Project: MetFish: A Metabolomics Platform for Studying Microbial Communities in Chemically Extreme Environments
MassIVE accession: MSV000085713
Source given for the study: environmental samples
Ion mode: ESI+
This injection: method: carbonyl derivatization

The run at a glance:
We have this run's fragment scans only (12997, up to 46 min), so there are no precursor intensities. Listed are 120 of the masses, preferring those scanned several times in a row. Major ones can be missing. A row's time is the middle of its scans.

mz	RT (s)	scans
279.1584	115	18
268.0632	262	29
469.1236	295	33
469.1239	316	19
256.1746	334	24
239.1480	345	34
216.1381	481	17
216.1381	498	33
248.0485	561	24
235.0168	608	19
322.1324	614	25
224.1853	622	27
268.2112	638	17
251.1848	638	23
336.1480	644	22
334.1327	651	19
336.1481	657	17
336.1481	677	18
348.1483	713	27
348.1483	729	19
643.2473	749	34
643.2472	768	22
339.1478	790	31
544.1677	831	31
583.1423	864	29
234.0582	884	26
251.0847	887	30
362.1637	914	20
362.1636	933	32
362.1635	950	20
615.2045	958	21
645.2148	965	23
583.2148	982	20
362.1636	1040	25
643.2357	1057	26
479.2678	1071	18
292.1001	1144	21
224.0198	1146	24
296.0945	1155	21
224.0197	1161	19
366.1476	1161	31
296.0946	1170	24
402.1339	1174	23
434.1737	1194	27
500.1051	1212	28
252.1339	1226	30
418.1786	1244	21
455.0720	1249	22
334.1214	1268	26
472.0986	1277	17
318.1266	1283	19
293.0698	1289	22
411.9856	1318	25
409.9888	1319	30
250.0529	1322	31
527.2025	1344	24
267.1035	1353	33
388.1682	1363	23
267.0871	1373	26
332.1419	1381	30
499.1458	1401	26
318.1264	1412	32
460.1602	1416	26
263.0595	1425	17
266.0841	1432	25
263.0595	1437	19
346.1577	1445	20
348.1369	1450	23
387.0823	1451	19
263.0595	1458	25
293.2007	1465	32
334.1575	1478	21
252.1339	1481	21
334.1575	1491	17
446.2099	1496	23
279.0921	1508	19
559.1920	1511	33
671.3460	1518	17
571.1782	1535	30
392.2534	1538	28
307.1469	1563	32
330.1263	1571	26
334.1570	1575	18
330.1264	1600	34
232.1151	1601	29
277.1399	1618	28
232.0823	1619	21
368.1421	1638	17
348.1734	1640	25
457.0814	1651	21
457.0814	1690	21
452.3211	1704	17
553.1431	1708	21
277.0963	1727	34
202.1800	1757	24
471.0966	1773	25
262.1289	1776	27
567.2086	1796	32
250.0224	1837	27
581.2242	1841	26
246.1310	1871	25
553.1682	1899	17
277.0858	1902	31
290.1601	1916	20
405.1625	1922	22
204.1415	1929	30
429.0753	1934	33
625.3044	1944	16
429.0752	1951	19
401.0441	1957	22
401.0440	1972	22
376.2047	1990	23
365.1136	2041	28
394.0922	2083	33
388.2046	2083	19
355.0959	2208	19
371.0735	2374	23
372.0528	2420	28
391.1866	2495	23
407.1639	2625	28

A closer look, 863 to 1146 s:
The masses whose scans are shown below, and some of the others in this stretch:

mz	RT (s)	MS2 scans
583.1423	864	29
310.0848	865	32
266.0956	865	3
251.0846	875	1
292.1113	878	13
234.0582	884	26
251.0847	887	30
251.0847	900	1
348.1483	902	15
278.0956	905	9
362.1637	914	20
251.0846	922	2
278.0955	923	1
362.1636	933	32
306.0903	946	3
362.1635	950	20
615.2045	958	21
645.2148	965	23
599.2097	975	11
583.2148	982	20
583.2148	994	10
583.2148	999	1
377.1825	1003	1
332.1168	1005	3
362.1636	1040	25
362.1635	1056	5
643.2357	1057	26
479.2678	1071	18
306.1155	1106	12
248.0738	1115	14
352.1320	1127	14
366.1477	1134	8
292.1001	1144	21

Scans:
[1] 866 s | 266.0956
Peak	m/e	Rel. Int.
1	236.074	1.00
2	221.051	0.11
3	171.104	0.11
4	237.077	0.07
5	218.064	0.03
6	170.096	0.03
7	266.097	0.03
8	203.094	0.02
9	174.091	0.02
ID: Reads as metal adduct ion. (p = 0.78)

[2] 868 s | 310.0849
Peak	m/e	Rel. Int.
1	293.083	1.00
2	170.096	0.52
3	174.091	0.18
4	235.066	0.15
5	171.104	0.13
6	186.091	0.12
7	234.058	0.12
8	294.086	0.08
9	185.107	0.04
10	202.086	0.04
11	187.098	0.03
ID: Reads as calcium adduct ion (CaC9H21N3O4Cl+). (p = 0.51)

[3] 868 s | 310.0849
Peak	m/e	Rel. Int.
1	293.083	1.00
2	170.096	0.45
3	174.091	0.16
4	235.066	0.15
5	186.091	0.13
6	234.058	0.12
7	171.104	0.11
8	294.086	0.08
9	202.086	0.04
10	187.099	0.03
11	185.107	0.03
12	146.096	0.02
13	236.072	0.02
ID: Reads as calcium adduct ion (CaC9H21N3O4Cl+). (p = 0.51)

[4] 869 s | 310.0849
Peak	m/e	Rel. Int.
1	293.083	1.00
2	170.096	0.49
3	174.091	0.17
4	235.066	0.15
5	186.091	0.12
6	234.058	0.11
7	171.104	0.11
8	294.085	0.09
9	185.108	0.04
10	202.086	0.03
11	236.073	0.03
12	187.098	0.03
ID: Reads as calcium adduct ion (CaC9H21N3O4Cl+). (p = 0.51)

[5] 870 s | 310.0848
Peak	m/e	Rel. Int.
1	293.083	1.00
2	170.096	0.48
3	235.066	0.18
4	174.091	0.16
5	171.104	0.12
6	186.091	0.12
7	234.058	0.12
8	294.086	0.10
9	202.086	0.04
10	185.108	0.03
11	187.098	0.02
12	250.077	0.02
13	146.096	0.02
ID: Reads as calcium adduct ion (CaC9H21N3O4Cl+). (p = 0.51)

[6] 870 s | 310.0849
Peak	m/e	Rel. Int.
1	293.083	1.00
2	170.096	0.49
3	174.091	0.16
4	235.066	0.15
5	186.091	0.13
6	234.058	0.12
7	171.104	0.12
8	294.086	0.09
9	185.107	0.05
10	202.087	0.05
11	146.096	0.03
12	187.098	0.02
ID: Reads as calcium adduct ion (CaC9H21N3O4Cl+). (p = 0.51)

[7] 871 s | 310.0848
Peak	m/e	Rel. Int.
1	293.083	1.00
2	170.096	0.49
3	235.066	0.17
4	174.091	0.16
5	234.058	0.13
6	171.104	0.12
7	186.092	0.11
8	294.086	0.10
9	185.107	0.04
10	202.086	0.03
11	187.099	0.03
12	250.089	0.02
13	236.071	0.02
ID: Reads as calcium adduct ion (CaC9H21N3O4Cl+). (p = 0.51)

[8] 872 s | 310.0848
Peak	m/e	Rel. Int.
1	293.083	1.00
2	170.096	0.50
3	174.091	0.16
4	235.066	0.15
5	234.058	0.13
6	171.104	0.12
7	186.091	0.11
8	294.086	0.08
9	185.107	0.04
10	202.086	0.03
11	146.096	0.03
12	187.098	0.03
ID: Reads as calcium adduct ion (CaC9H21N3O4Cl+). (p = 0.51)

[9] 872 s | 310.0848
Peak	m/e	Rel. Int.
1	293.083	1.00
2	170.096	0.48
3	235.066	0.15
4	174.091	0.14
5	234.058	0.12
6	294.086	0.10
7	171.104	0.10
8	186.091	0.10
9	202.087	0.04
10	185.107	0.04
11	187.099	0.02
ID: Reads as calcium adduct ion (CaC9H21N3O4Cl+). (p = 0.51)

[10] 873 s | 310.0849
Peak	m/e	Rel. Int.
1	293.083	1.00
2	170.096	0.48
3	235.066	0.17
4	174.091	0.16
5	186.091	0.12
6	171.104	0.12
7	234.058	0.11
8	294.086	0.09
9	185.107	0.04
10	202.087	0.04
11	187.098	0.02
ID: Reads as calcium adduct ion (CaC9H21N3O4Cl+). (p = 0.51)

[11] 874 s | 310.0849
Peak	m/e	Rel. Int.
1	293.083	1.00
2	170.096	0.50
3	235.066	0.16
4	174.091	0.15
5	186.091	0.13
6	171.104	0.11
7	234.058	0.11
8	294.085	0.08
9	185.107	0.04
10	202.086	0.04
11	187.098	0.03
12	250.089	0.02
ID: Reads as calcium adduct ion (CaC9H21N3O4Cl+). (p = 0.51)

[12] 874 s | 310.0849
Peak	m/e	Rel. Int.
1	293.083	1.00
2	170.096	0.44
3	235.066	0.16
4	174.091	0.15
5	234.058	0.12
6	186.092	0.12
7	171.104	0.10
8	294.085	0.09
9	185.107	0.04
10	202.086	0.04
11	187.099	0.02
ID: Reads as calcium adduct ion (CaC9H21N3O4Cl+). (p = 0.51)

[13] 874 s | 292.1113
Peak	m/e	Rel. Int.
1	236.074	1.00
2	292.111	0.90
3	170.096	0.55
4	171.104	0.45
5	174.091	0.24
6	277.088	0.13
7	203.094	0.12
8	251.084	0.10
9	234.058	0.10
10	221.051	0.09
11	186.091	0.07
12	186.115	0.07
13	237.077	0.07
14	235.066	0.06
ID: [M+H]+ of C14H17N3O2S; best candidate, uncertain: CC=NNS(=O)(=O)c1cccc2c(N(C)C)cccc12. (p = 0.55). Likely class: Naphthalenes.
Peaks: 292.111 C14H18N3O2S+ (precursor); 251.084 C12H15N2O2S+; 236.074 C12H14NO2S+; 234.058 C12H12NO2S+; 186.091 C12H12NO+
Ranked candidates for C14H17N3O2S [M+H]+: CC=NNS(=O)(=O)c1cccc2c(N(C)C)cccc12 0.55; something else 0.45

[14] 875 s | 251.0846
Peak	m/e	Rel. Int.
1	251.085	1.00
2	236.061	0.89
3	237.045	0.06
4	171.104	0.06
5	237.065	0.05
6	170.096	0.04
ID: [M+H]+ of C12H14N2O2S, probably Dansylamide, CN(C)c1cccc2c(S(N)(=O)=O)cccc12. (p = 0.77). Likely class: Naphthalenes.
Ranked candidates for C12H14N2O2S [M+H]+: Dansylamide, CN(C)c1cccc2c(S(N)(=O)=O)cccc12 0.77; something else 0.23

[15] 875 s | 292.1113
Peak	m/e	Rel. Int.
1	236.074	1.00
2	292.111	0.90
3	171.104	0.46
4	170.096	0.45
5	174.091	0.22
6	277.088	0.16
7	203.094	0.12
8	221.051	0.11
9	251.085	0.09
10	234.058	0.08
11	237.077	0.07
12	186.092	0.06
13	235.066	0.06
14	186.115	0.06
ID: [M+H]+ of C14H17N3O2S; best candidate, uncertain: CC=NNS(=O)(=O)c1cccc2c(N(C)C)cccc12. (p = 0.55). Likely class: Naphthalenes.
Peaks: 292.111 C14H18N3O2S+ (precursor); 251.085 C12H15N2O2S+; 236.074 C12H14NO2S+; 234.058 C12H12NO2S+; 186.092 C12H12NO+
Ranked candidates for C14H17N3O2S [M+H]+: CC=NNS(=O)(=O)c1cccc2c(N(C)C)cccc12 0.55; something else 0.45

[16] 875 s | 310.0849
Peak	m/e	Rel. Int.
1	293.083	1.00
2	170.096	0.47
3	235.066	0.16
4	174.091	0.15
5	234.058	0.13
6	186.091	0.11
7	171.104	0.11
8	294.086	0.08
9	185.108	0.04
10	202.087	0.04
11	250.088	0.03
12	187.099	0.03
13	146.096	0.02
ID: Reads as calcium adduct ion (CaC9H21N3O4Cl+). (p = 0.51)

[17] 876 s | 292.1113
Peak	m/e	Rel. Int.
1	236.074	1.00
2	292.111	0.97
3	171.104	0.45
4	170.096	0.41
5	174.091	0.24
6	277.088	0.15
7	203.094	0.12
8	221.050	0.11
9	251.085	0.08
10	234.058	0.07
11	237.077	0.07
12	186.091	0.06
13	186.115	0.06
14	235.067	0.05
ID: [M+H]+ of C14H17N3O2S; best candidate, uncertain: CC=NNS(=O)(=O)c1cccc2c(N(C)C)cccc12. (p = 0.55). Likely class: Naphthalenes.
Peaks: 292.111 C14H18N3O2S+ (precursor); 251.085 C12H15N2O2S+; 236.074 C12H14NO2S+; 234.058 C12H12NO2S+; 186.091 C12H12NO+
Ranked candidates for C14H17N3O2S [M+H]+: CC=NNS(=O)(=O)c1cccc2c(N(C)C)cccc12 0.55; something else 0.45

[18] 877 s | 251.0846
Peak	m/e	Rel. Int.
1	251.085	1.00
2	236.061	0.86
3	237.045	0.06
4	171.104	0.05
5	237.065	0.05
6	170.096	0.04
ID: [M+H]+ of C12H14N2O2S, probably Dansylamide, CN(C)c1cccc2c(S(N)(=O)=O)cccc12. (p = 0.77). Likely class: Naphthalenes.
Ranked candidates for C12H14N2O2S [M+H]+: Dansylamide, CN(C)c1cccc2c(S(N)(=O)=O)cccc12 0.77; something else 0.23

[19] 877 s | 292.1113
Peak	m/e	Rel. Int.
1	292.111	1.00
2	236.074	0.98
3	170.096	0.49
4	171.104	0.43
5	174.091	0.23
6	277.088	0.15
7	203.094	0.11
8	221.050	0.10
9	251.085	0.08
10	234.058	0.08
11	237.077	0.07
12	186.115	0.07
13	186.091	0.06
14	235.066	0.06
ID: [M+H]+ of C14H17N3O2S; best candidate, uncertain: CC=NNS(=O)(=O)c1cccc2c(N(C)C)cccc12. (p = 0.55). Likely class: Naphthalenes.
Peaks: 292.111 C14H18N3O2S+ (precursor); 251.085 C12H15N2O2S+; 236.074 C12H14NO2S+; 234.058 C12H12NO2S+; 186.091 C12H12NO+
Ranked candidates for C14H17N3O2S [M+H]+: CC=NNS(=O)(=O)c1cccc2c(N(C)C)cccc12 0.55; something else 0.45

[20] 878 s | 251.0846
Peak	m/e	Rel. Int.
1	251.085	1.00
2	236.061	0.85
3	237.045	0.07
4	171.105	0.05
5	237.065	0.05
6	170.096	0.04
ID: [M+H]+ of C12H14N2O2S, probably Dansylamide, CN(C)c1cccc2c(S(N)(=O)=O)cccc12. (p = 0.77). Likely class: Naphthalenes.
Ranked candidates for C12H14N2O2S [M+H]+: Dansylamide, CN(C)c1cccc2c(S(N)(=O)=O)cccc12 0.77; something else 0.23

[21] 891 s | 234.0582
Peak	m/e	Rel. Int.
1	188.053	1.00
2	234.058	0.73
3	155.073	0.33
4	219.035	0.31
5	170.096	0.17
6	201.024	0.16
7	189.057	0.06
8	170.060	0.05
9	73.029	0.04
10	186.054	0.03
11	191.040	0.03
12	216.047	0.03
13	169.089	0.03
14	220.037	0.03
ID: Ion C12H12NO2S+, likely [M+H]+ of C12H11NO2S; structure open. (p = 0.93).
Peaks: 234.058 C12H12NO2S+ (precursor); 188.053 C11H10NS+; 170.060 C11H8NO+
Ranked candidates for C12H11NO2S [M+H]+: Chuangxinmycin, CC1c2c[nH]c3cccc(c23)SC1C(=O)O 0.18; something else 0.82

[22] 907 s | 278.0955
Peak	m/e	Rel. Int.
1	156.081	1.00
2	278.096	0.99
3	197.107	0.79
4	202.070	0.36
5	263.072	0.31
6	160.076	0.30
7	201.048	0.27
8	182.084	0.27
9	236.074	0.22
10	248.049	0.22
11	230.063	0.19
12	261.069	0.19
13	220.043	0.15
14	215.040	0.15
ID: Ion C13H16N3O2S+, likely [M+H]+ of C13H15N3O2S; structure open. (p = 0.97). Likely class: Naphthalenes.
Peaks: 278.096 C13H16N3O2S+ (precursor); 261.069 C13H13N2O2S+; 248.049 C11H10N3O2S+; 236.074 C12H14NO2S+; 220.043 C11H10NO2S+; 202.070 C12H12NS+; 201.048 C11H9N2S+; 197.107 C13H13N2+; 160.076 C10H10NO+; 156.081 C11H10N+

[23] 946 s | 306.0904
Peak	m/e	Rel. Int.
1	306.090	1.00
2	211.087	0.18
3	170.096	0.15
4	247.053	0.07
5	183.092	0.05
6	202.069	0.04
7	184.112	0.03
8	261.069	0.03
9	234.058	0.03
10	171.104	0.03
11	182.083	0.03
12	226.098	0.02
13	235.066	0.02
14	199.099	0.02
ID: Ion C14H16N3O3S+, likely [M+H]+ of C14H15N3O3S; structure open. (p = 0.95).
Peaks: 306.090 C14H16N3O3S+ (precursor); 261.069 C13H13N2O2S+; 247.053 C12H11N2O2S+; 234.058 C12H12NO2S+; 226.098 C13H12N3O+; 211.087 C13H11N2O+; 202.069 C12H12NS+; 184.112 C13H14N+; 183.092 C12H11N2+; 182.083 C9H12NO3+

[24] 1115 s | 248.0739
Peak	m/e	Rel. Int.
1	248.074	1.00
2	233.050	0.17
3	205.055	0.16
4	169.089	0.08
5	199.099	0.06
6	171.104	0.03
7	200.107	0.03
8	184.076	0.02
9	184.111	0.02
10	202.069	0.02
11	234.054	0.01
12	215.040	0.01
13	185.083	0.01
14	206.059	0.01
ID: Ion C13H14NO2S+, likely [M+H]+ of C13H13NO2S; structure open. (p = 0.85).
Peaks: 248.074 C13H14NO2S+ (precursor); 202.069 C12H12NS+; 200.107 C13H14NO+; 184.111 C13H14N+; 184.076 C12H10NO+

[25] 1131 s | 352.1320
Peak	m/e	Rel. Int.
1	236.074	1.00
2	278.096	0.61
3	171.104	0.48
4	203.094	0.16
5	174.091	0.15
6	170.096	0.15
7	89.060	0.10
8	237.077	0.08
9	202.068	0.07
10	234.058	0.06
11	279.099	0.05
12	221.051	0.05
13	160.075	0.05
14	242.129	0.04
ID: Ion C16H22N3O4S+, likely [M+H]+ of C16H21N3O4S; structure open. (p = 0.98). Likely class: Naphthalenes.
Peaks: 278.096 C13H16N3O2S+; 242.129 C14H16N3O+; 234.058 C12H12NO2S+; 202.068 C12H12NS+; 160.075 C10H10NO+

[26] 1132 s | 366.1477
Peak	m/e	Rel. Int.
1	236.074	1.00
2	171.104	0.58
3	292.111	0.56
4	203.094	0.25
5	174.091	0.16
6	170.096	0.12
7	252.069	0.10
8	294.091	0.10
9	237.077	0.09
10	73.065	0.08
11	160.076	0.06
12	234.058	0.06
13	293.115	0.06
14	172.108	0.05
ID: Ion C17H24N3O4S+, likely [M+H]+ of C17H23N3O4S; structure open. (p = 0.92). Likely class: Naphthalenes.
Peaks: 294.091 C13H16N3O3S+; 292.111 C14H18N3O2S+; 252.069 C12H14NO3S+; 234.058 C12H12NO2S+; 160.076 C10H10NO+; 73.065 C4H9O+

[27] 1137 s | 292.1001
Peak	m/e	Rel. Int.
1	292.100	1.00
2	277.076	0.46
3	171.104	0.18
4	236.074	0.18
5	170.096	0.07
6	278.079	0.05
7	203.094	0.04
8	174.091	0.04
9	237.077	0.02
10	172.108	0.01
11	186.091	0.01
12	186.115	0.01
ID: Ion C15H18NO3S+, likely [M+H]+ of C15H17NO3S; structure open. (p = 0.98). Likely class: Naphthalenes.
Peaks: 292.100 C15H18NO3S+ (precursor); 236.074 C12H14NO2S+

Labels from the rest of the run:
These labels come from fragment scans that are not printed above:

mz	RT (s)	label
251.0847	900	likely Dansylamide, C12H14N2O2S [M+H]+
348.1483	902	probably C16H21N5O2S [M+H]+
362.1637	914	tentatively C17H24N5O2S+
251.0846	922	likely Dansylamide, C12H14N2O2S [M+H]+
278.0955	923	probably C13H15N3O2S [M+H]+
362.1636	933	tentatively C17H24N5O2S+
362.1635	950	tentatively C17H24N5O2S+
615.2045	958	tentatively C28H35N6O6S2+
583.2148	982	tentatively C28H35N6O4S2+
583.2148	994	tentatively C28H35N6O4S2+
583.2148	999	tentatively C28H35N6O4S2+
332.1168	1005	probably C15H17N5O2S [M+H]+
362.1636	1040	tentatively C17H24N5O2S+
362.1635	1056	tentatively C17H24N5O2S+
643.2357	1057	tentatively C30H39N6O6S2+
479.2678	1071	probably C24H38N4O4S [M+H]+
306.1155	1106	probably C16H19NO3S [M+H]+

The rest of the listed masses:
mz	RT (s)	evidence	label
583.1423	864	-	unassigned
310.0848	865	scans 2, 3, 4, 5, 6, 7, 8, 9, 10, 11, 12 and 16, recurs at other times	probably a calcium adduct ion (perhaps background, or a peak's tail)
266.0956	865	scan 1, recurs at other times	probably a metal adduct ion (perhaps background, or a peak's tail)
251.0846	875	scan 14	likely Dansylamide, C12H14N2O2S [M+H]+
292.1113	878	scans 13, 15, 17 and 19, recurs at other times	tentatively CC=NNS(=O)(=O)c1cccc2c(N(C)C)cccc12, C14H17N3O2S [M+H]+ (perhaps background, or a peak's tail)
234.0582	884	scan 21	probably C12H11NO2S [M+H]+
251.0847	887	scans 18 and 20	likely Dansylamide, C12H14N2O2S [M+H]+
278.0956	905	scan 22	probably C13H15N3O2S [M+H]+
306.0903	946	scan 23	probably C14H15N3O3S [M+H]+
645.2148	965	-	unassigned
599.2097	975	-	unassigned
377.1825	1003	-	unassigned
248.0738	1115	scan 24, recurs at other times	probably C13H13NO2S [M+H]+ (perhaps background, or a peak's tail)
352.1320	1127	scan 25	probably C16H21N3O4S [M+H]+
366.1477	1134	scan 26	probably C17H23N3O4S [M+H]+
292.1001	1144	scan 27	probably C15H17NO3S [M+H]+